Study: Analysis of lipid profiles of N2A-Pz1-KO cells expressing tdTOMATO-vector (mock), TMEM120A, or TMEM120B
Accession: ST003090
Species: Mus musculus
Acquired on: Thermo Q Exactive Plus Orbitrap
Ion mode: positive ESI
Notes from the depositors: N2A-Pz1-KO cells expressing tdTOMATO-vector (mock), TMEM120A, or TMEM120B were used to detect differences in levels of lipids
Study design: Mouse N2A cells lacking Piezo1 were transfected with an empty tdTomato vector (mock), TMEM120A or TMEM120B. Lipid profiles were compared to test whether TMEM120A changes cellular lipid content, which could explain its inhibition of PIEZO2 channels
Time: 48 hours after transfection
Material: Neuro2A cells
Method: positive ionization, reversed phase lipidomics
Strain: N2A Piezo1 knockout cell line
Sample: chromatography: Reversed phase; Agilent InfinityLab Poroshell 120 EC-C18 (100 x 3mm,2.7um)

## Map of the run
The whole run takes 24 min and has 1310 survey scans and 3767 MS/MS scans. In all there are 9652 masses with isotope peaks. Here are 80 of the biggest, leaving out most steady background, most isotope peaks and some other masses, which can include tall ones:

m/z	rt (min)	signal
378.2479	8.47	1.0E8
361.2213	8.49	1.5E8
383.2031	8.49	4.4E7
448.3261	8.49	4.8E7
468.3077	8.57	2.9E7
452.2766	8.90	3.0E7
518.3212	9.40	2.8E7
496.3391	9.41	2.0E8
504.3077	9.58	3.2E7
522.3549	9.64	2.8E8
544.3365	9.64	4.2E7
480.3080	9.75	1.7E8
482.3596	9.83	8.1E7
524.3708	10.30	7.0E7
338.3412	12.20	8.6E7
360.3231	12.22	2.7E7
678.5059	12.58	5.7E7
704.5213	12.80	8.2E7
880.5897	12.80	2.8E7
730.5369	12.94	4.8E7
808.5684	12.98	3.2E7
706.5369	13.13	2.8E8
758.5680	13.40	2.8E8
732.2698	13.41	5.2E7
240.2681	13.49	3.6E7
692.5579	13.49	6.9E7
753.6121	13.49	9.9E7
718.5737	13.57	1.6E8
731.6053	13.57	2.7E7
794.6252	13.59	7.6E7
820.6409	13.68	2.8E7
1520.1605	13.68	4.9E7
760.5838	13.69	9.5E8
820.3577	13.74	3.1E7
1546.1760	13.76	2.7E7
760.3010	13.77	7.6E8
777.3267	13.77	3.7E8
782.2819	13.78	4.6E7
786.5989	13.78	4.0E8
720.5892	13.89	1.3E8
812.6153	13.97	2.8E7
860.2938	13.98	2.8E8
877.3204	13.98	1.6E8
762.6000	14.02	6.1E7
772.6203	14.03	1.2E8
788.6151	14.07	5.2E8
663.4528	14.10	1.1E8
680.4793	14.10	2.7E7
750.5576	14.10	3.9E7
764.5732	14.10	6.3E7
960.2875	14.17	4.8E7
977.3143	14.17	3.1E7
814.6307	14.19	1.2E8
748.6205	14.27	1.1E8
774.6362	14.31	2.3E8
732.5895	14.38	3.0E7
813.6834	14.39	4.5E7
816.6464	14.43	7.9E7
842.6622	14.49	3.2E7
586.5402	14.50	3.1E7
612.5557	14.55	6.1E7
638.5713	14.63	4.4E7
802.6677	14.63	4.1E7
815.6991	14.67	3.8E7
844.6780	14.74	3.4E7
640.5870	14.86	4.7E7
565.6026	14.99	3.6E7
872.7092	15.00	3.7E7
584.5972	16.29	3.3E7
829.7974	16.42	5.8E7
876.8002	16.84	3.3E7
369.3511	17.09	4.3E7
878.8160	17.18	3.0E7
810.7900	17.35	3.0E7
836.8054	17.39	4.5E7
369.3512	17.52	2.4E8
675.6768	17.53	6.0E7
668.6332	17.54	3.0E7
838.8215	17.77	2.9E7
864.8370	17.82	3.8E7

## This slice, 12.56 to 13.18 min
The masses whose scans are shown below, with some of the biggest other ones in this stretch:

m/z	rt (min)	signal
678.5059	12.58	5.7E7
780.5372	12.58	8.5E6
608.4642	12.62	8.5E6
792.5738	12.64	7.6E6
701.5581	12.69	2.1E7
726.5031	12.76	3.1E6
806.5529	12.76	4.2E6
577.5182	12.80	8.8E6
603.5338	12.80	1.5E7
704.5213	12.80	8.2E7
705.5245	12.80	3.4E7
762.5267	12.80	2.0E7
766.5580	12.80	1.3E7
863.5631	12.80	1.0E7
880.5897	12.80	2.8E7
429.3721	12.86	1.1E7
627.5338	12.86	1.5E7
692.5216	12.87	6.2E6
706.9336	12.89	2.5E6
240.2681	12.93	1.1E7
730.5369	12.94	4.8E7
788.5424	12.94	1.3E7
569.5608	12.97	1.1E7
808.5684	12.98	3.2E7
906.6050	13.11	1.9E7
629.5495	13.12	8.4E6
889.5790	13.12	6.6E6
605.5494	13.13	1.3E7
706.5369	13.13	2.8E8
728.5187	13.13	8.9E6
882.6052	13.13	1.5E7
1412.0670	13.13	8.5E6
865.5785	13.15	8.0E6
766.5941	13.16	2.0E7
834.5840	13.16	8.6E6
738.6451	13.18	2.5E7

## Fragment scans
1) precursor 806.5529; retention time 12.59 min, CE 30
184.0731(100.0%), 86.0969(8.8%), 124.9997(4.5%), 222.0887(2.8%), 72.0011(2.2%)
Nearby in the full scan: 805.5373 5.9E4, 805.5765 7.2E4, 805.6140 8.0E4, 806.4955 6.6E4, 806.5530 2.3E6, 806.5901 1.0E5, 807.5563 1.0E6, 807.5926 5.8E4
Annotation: The ion is C42H81NO11P+.
Assigned peaks: m/z 184.0731 C5H15NO4P+ | m/z 124.9997 C2H6O4P+ | m/z 86.0969 C5H12N+

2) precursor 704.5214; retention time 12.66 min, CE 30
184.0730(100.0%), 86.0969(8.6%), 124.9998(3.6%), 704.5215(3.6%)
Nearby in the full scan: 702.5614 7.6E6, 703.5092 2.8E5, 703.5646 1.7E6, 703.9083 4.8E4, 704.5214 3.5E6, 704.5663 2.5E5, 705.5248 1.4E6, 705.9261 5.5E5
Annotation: Fragments are those of a phosphatidylcholine. Mass fits PC 30:1, C38H74NO8P, as [M+H]+.
Assigned peaks: m/z 704.5215 C38H75NO8P+ (precursor) | m/z 184.0730 C5H15NO4P+ | m/z 86.0969 C5H12N+

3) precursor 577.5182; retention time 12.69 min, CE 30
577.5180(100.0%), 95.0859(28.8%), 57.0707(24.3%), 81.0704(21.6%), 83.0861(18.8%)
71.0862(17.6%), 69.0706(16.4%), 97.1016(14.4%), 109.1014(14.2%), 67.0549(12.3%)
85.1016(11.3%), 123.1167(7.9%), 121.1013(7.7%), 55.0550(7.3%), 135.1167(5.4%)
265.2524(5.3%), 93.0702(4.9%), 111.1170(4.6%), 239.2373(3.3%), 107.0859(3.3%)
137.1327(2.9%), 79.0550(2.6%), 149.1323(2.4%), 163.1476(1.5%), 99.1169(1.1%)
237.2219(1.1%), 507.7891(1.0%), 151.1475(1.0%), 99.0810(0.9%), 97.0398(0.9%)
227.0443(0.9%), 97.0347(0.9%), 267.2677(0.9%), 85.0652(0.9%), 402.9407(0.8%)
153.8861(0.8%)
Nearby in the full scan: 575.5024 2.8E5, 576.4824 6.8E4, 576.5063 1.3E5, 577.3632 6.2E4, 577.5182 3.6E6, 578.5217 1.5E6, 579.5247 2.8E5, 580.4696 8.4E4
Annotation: The ion is C37H69O4+.
Assigned peaks: m/z 577.5180 C37H69O4+ (precursor) | m/z 265.2524 C18H33O+ | m/z 239.2373 C16H31O+ | m/z 163.1476 C12H19+ | m/z 149.1323 C11H17+ | m/z 137.1327 C10H17+ | m/z 135.1167 C10H15+ | m/z 123.1167 C9H15+ | m/z 121.1013 C9H13+ | m/z 111.1170 C8H15+ | m/z 109.1014 C8H13+ | m/z 107.0859 C8H11+ | m/z 97.1016 C7H13+ | m/z 95.0859 C7H11+ | m/z 93.0702 C7H9+ | m/z 85.1016 C6H13+ | m/z 83.0861 C6H11+ | m/z 81.0704 C6H9+ | m/z 79.0550 C6H7+ | m/z 71.0862 C5H11+ | m/z 69.0706 C5H9+ | m/z 67.0549 C5H7+ | m/z 57.0707 C4H9+ | m/z 55.0550 C4H7+

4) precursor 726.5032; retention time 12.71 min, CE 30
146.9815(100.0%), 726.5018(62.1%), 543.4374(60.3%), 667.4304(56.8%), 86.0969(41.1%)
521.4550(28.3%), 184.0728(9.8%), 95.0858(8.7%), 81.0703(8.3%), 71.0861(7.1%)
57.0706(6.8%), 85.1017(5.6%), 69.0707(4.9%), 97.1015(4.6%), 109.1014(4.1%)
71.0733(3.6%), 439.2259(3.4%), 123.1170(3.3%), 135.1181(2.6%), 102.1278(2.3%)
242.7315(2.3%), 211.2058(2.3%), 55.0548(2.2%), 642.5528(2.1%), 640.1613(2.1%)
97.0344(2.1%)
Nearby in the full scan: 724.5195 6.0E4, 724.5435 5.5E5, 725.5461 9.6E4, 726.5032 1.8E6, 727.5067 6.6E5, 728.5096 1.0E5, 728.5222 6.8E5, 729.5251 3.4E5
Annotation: Appears at about the same time as scan 2, and the two masses fit one molecule, C38H74NO8P, as [M+H]+ there and [M+Na]+ here. Without that clue: By mass alone: 95.0858 C7H11+, 86.0969 C5H12N+, 85.1017 C6H13+, 81.0703 C6H9+, 71.0861 C5H11+.

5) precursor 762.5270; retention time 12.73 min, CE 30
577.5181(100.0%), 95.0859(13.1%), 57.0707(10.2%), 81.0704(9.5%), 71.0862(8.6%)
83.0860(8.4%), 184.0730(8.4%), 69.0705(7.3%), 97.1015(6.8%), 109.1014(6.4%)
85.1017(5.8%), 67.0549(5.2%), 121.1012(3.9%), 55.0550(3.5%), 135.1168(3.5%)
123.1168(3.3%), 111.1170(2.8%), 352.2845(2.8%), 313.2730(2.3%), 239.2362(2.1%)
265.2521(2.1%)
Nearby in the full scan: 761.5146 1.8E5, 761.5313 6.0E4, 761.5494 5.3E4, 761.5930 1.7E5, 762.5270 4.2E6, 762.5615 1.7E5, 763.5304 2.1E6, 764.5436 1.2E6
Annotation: Lipid: PS 34:1 (C40H76NO10P, [M+H]+). Only the total of carbons and double bonds is known.
Assigned peaks: m/z 109.1014 C8H13+ | m/z 97.1015 C7H13+ | m/z 95.0859 C7H11+ | m/z 85.1017 C6H13+ | m/z 83.0860 C6H11+ | m/z 81.0704 C6H9+ | m/z 71.0862 C5H11+ | m/z 69.0705 C5H9+ | m/z 67.0549 C5H7+ | m/z 57.0707 C4H9+

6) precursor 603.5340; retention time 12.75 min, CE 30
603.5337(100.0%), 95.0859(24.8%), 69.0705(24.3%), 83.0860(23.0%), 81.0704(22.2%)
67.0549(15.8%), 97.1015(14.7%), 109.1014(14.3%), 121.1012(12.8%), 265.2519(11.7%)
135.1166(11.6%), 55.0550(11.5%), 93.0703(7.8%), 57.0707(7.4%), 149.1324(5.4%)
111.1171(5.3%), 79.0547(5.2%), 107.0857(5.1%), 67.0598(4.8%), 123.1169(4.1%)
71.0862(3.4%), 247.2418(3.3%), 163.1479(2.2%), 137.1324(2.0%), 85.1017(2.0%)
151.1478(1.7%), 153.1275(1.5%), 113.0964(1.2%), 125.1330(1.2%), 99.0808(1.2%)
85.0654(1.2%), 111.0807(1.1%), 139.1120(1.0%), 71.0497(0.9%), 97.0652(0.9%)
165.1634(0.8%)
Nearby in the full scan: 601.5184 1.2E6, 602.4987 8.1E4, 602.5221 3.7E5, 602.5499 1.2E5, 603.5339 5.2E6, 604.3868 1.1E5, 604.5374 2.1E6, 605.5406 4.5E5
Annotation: C39H71O4+; most likely C39H72O5 as [M+H-H2O]+. No structure assigned.
Assigned peaks: m/z 603.5337 C39H71O4+ (precursor) | m/z 247.2418 C18H31+ | m/z 163.1479 C12H19+ | m/z 153.1275 C10H17O+ | m/z 151.1478 C11H19+ | m/z 149.1324 C11H17+ | m/z 139.1120 C9H15O+ | m/z 137.1324 C10H17+ | m/z 135.1166 C10H15+ | m/z 125.1330 C9H17+ | m/z 123.1169 C9H15+ | m/z 121.1012 C9H13+ | m/z 113.0964 C7H13O+ | m/z 111.1171 C8H15+ | m/z 111.0807 C7H11O+ | m/z 109.1014 C8H13+ | m/z 107.0857 C8H11+ | m/z 99.0808 C6H11O+ | m/z 97.1015 C7H13+ | m/z 95.0859 C7H11+ | m/z 93.0703 C7H9+ | m/z 85.1017 C6H13+ | m/z 85.0654 C5H9O+ | m/z 83.0860 C6H11+ | m/z 81.0704 C6H9+ | m/z 79.0547 C6H7+ | m/z 71.0862 C5H11+ | m/z 69.0705 C5H9+ | m/z 67.0549 C5H7+ | m/z 57.0707 C4H9+ | m/z 55.0550 C4H7+

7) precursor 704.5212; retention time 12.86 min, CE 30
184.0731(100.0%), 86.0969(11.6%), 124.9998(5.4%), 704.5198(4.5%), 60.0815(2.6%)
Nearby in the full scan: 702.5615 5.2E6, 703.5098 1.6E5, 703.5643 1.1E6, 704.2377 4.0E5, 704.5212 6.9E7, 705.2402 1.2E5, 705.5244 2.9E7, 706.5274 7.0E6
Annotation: PC 30:1, C38H74NO8P, [M+H]+; phosphatidylcholine by its class-specific fragments.
Assigned peaks: m/z 704.5198 C38H75NO8P+ (precursor) | m/z 184.0731 C5H15NO4P+ | m/z 124.9998 C2H6O4P+ | m/z 86.0969 C5H12N+

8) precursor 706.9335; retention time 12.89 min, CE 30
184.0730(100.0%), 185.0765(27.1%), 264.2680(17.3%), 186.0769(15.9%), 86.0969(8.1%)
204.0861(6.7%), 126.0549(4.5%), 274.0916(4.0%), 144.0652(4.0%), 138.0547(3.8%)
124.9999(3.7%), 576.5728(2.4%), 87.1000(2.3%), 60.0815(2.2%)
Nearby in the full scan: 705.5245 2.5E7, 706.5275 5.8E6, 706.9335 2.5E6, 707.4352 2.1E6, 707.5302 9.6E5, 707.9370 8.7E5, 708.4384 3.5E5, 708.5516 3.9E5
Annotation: Reads as multiply charged ion. Another ion of the same compound would help confirm this. The spectrum may be mixed.

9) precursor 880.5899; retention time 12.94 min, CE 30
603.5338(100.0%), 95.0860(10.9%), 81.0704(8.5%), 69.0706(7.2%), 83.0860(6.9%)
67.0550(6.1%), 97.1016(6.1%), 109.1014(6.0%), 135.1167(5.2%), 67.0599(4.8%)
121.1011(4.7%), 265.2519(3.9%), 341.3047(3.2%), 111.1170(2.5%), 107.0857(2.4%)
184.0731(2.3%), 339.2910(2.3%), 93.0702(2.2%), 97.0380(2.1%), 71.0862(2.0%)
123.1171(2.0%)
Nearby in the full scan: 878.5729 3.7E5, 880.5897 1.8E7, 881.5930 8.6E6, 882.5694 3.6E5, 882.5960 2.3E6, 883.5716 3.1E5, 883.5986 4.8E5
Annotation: PI 36:2, C45H83O13P, [M+NH4]+; phosphatidylinositol by its class-specific fragments.
Assigned peaks: m/z 135.1167 C10H15+ | m/z 121.1011 C9H13+ | m/z 109.1014 C8H13+ | m/z 97.1016 C7H13+ | m/z 95.0860 C7H11+ | m/z 83.0860 C6H11+ | m/z 81.0704 C6H9+ | m/z 69.0706 C5H9+ | m/z 67.0550 C5H7+

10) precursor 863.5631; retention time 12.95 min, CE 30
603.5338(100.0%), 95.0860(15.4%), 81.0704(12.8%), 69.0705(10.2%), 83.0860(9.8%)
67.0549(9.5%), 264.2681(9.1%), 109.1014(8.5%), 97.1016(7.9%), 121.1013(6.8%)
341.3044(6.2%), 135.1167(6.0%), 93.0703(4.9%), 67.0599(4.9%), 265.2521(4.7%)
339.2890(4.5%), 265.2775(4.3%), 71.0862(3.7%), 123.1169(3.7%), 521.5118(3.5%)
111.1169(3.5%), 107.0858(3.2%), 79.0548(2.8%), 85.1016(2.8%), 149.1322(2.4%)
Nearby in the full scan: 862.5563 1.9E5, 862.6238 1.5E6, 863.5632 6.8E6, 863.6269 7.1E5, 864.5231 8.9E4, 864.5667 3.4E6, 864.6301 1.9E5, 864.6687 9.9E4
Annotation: Comes out with scan 9, and the two masses fit one molecule, C45H83O13P, as [M+NH4]+ there and [M+H]+ here. That would make the ion C45H84O13P+.

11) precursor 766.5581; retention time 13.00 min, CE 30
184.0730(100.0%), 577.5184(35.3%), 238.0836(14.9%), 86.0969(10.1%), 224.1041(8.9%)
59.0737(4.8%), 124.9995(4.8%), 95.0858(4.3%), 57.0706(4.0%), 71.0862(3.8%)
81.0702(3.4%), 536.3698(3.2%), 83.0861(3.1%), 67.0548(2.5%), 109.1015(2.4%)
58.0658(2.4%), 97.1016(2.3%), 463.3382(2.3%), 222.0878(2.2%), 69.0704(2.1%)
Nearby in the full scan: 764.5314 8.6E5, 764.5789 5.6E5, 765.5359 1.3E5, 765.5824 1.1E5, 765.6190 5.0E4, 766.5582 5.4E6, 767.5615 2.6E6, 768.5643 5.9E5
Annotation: Level 4: C40H81NO10P+.
Assigned peaks: m/z 238.0836 C8H17NO5P+ | m/z 184.0730 C5H15NO4P+ | m/z 124.9995 C2H6O4P+ | m/z 95.0858 C7H11+ | m/z 86.0969 C5H12N+

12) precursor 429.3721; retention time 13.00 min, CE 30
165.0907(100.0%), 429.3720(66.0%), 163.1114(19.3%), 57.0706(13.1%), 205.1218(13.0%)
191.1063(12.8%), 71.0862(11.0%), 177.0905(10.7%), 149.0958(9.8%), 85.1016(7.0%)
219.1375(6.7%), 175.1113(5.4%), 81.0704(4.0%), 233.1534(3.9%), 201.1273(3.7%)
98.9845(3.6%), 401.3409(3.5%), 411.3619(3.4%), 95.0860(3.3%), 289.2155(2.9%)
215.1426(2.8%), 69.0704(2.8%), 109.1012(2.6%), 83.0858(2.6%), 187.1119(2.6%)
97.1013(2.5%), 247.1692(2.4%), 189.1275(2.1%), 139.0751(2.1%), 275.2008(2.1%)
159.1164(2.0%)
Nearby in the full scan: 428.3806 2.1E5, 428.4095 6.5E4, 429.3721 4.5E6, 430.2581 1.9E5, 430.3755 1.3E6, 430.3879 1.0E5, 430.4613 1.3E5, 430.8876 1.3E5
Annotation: The ion is C29H49O2+. Likely class: Prenol lipids.
Assigned peaks: m/z 429.3720 C29H49O2+ (precursor) | m/z 191.1063 C12H15O2+ | m/z 177.0905 C11H13O2+ | m/z 175.1113 C12H15O+ | m/z 165.0907 C10H13O2+ | m/z 163.1114 C11H15O+ | m/z 149.0958 C10H13O+ | m/z 85.1016 C6H13+ | m/z 71.0862 C5H11+ | m/z 57.0706 C4H9+
Possible structures (probability): Cc1c(C)c2c(c(C)c1O)C=CC(C)(CCCC(C)CCCC(C)CCCC(C)C)O2 as [M+H]+, p=0.12 | Tocopherylquinone, CC1=C(C)C(=O)C(CCC(C)(O)CCCC(C)CCCC(C)CCCC(C)C)=C(C)C1=O as [M+H-H2O]+, p=0.09 | Cc1c(C)c2c(c(C)c1O)CCC(C)(CCCC(C)CCCC(C)CCCC(C)(C)O)O2 as [M+H-H2O]+, p=0.04 | 13-hydroxy-alpha-tocopherol, Cc1c(C)c2c(c(C)c1O)CCC(C)(CCCC(C)CCCC(C)CCCC(C)CO)O2 as [M+H-H2O]+, p=0.03 | not listed, p=0.72

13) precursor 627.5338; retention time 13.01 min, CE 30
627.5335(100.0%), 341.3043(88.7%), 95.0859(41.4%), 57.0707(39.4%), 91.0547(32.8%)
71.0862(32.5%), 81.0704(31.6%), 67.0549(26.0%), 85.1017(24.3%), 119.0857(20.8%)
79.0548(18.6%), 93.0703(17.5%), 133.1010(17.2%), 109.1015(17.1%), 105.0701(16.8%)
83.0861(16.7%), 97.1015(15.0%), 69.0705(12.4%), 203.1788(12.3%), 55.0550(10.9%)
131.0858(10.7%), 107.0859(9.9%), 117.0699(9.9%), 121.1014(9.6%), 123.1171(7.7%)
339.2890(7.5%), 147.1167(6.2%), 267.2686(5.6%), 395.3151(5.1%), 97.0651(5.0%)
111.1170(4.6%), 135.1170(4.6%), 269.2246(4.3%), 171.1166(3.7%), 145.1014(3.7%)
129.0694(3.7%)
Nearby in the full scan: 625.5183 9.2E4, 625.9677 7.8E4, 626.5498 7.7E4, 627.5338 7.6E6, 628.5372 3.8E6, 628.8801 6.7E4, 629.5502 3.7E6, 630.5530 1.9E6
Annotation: Ion formula probably C41H71O4+.
Assigned peaks: m/z 627.5335 C41H71O4+ (precursor) | m/z 267.2686 C18H35O+ | m/z 171.1166 C13H15+ | m/z 147.1167 C11H15+ | m/z 145.1014 C11H13+ | m/z 135.1170 C10H15+ | m/z 133.1010 C10H13+ | m/z 131.0858 C10H11+ | m/z 129.0694 C10H9+ | m/z 123.1171 C9H15+ | m/z 121.1014 C9H13+ | m/z 119.0857 C9H11+ | m/z 117.0699 C9H9+ | m/z 111.1170 C8H15+ | m/z 109.1015 C8H13+ | m/z 107.0859 C8H11+ | m/z 105.0701 C8H9+ | m/z 97.1015 C7H13+ | m/z 97.0651 C6H9O+ | m/z 95.0859 C7H11+ | m/z 93.0703 C7H9+ | m/z 91.0547 C7H7+ | m/z 85.1017 C6H13+ | m/z 83.0861 C6H11+ | m/z 81.0704 C6H9+ | m/z 79.0548 C6H7+ | m/z 71.0862 C5H11+ | m/z 69.0705 C5H9+ | m/z 67.0549 C5H7+ | m/z 57.0707 C4H9+ | m/z 55.0550 C4H7+

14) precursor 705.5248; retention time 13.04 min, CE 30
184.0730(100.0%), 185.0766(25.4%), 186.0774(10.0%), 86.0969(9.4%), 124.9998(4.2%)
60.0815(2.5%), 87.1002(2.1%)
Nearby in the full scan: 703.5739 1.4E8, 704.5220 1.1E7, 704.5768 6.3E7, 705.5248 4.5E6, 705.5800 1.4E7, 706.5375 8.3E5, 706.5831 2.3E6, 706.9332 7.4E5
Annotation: [M+H]+ of PC 30:1, C38H74NO8P. What was isolated is the M+1 isotope of that ion. The spectrum may be mixed.

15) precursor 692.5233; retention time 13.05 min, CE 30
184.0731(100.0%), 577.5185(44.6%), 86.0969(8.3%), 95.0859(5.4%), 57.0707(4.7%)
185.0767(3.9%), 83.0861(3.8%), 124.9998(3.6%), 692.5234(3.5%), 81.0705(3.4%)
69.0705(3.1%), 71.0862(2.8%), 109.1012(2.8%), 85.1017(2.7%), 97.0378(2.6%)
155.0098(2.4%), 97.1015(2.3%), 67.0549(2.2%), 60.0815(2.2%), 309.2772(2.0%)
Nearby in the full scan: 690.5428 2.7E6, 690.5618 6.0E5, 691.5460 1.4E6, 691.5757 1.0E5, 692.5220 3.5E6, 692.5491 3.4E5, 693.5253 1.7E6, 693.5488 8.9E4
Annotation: phosphatidylcholine; PC 29:0; C37H74NO8P; [M+H]+.
Assigned peaks: m/z 692.5234 C37H75NO8P+ (precursor) | m/z 184.0731 C5H15NO4P+ | m/z 95.0859 C7H11+ | m/z 86.0969 C5H12N+ | m/z 57.0707 C4H9+

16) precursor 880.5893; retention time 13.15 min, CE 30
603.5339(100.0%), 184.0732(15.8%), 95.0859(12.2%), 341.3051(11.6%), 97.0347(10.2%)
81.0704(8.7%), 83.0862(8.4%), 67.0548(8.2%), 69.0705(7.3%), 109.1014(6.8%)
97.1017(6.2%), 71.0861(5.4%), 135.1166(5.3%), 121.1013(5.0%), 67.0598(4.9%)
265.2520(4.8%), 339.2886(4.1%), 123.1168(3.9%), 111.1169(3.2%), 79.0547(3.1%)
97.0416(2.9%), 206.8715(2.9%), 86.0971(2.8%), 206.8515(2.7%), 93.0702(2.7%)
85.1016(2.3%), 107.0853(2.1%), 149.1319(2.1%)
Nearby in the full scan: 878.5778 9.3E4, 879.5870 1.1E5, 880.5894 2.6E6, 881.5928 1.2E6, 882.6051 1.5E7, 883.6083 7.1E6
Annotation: PI 36:2, C45H83O13P, [M+NH4]+; phosphatidylinositol by its class-specific fragments. Sum composition; the individual chains are not resolved.
Assigned peaks: m/z 341.3051 C21H41O3+ | m/z 135.1166 C10H15+ | m/z 121.1013 C9H13+ | m/z 109.1014 C8H13+ | m/z 97.1017 C7H13+ | m/z 95.0859 C7H11+ | m/z 83.0862 C6H11+ | m/z 81.0704 C6H9+ | m/z 71.0861 C5H11+ | m/z 69.0705 C5H9+ | m/z 67.0548 C5H7+

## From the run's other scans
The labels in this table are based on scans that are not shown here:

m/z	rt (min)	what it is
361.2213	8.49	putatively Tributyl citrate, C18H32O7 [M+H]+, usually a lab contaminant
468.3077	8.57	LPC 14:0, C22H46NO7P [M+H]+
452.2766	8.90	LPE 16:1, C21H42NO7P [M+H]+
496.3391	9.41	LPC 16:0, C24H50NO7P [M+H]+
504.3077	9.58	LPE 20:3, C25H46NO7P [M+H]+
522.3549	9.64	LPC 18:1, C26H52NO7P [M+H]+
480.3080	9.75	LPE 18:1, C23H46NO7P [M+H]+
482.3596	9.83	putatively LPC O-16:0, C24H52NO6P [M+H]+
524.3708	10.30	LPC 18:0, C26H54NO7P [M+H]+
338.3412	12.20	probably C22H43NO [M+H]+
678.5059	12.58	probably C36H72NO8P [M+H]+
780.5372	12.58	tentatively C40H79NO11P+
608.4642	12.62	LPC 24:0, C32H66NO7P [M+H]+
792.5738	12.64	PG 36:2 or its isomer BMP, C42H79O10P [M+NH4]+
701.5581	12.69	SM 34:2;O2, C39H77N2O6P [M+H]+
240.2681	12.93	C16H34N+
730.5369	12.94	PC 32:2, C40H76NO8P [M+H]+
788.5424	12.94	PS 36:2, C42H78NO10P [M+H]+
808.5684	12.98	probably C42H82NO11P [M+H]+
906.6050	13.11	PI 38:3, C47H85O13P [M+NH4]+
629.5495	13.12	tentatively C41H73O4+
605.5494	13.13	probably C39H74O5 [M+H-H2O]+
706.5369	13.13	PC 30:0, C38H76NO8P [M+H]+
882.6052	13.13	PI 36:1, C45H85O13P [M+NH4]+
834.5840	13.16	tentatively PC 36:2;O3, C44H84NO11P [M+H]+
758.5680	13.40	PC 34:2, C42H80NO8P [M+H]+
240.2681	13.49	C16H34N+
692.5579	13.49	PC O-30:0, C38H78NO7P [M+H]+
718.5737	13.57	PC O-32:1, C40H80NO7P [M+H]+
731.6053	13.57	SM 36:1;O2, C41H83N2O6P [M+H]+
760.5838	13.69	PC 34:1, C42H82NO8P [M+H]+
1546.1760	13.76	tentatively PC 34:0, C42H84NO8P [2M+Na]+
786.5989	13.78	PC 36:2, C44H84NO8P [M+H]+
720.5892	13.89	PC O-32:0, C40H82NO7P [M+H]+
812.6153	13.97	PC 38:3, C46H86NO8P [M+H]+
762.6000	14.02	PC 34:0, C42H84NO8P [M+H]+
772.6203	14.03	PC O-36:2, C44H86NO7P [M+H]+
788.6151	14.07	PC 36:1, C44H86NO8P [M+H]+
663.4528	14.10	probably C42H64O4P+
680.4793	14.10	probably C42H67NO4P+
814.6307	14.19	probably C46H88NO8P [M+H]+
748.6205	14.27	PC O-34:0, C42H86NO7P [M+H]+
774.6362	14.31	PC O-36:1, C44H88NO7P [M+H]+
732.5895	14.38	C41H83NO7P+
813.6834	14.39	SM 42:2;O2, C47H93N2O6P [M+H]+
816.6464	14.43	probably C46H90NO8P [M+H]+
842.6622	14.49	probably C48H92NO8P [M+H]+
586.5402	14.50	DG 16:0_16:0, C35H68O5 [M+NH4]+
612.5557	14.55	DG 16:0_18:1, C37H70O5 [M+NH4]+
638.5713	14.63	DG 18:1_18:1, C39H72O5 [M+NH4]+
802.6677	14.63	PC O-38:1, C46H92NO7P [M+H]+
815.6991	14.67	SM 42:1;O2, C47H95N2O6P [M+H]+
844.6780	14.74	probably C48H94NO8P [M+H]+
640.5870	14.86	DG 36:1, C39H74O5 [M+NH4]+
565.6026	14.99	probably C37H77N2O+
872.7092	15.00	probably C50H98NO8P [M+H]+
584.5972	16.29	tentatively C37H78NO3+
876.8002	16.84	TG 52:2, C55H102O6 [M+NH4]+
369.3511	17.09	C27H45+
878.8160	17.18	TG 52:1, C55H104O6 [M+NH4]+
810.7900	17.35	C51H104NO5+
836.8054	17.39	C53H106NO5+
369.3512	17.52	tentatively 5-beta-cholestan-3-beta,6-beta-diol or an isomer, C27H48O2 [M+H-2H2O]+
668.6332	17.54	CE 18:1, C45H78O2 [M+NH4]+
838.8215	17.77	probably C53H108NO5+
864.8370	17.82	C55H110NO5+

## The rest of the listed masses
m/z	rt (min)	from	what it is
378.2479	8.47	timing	probably [M+NH4]+ of the molecule that gives 361.2213 (putatively Tributyl citrate), usually a lab contaminant
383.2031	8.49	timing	probably [M+Na]+ of the molecule that gives 361.2213 (putatively Tributyl citrate), usually a lab contaminant
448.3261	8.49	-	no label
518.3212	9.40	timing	probably [M+Na]+ of the molecule that gives 496.3391 (LPC 16:0)
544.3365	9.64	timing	probably [M+Na]+ of the molecule that gives 522.3549 (LPC 18:1)
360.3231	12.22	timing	probably [M+Na]+ of the molecule that gives 338.3412 (C22H43NO)
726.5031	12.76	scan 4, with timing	probably [M+Na]+ of the molecule that gives 704.5213 (PC 30:1)
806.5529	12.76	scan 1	C42H81NO11P+
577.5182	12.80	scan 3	C37H69O4+
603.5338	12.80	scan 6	probably C39H72O5 [M+H-H2O]+
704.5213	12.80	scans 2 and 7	PC 30:1, C38H74NO8P [M+H]+
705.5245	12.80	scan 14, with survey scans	probably an isotope peak of 704.5213
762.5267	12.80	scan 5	PS 34:1, C40H76NO10P [M+H]+
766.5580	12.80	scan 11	C40H81NO10P+
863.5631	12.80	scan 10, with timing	probably [M+H]+ of the molecule that gives 880.5897 (PI 36:2)
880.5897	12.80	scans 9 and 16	PI 36:2, C45H83O13P [M+NH4]+
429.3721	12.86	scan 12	C29H49O2+
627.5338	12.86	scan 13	tentatively C41H71O4+
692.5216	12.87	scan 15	PC 29:0, C37H74NO8P [M+H]+
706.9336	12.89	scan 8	probably a multiply charged ion
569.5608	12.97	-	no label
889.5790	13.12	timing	probably [M+H]+ of the molecule that gives 906.6050 (PI 38:3)
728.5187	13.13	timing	probably [M+Na]+ of the molecule that gives 706.5369 (PC 30:0)
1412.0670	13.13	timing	probably [2M+H]+ of the molecule that gives 706.5369 (PC 30:0)
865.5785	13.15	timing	probably [M+H]+ of the molecule that gives 882.6052 (PI 36:1)
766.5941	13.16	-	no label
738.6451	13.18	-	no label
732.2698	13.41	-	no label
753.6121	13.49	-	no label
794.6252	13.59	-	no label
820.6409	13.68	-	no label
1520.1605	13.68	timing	probably [2M+H]+ of the molecule that gives 760.5838 (PC 34:1)
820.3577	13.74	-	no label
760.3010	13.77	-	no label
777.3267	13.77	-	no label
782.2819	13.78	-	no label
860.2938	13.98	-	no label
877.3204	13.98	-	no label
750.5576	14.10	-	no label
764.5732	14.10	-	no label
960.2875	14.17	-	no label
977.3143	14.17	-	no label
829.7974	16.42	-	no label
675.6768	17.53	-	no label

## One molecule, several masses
- At 8.49 min, 3 masses probably come from one molecule, putatively Tributyl citrate (C18H32O7), usually a lab contaminant: 361.2213 [M+H]+, 383.2031 [M+Na]+ and 378.2479 [M+NH4]+.
- At 9.41 min, 2 masses probably come from one molecule, LPC 16:0 (C24H50NO7P): 496.3391 [M+H]+ and 518.3212 [M+Na]+.
- At 9.64 min, 2 masses probably come from one molecule, LPC 18:1 (C26H52NO7P): 522.3549 [M+H]+ and 544.3365 [M+Na]+.
- At 12.20 min, 2 masses probably come from one molecule, C22H43NO: 338.3412 [M+H]+ and 360.3231 [M+Na]+.
- At 12.80 min, 2 masses probably come from one molecule, PC 30:1 (C38H74NO8P): 704.5213 [M+H]+ and 726.5031 [M+Na]+.
- At 12.80 min, 2 masses probably come from one molecule, PI 36:2 (C45H83O13P): 880.5897 [M+NH4]+ and 863.5631 [M+H]+.
- At 13.11 min, 2 masses probably come from one molecule, PI 38:3 (C47H85O13P): 906.6050 [M+NH4]+ and 889.5790 [M+H]+.
- At 13.13 min, 3 masses probably come from one molecule, PC 30:0 (C38H76NO8P): 706.5369 [M+H]+, 728.5187 [M+Na]+ and 1412.0670 [2M+H]+.
- At 13.13 min, 2 masses probably come from one molecule, PI 36:1 (C45H85O13P): 882.6052 [M+NH4]+ and 865.5785 [M+H]+.
- At 13.69 min, 2 masses probably come from one molecule, PC 34:1 (C42H82NO8P): 760.5838 [M+H]+ and 1520.1605 [2M+H]+.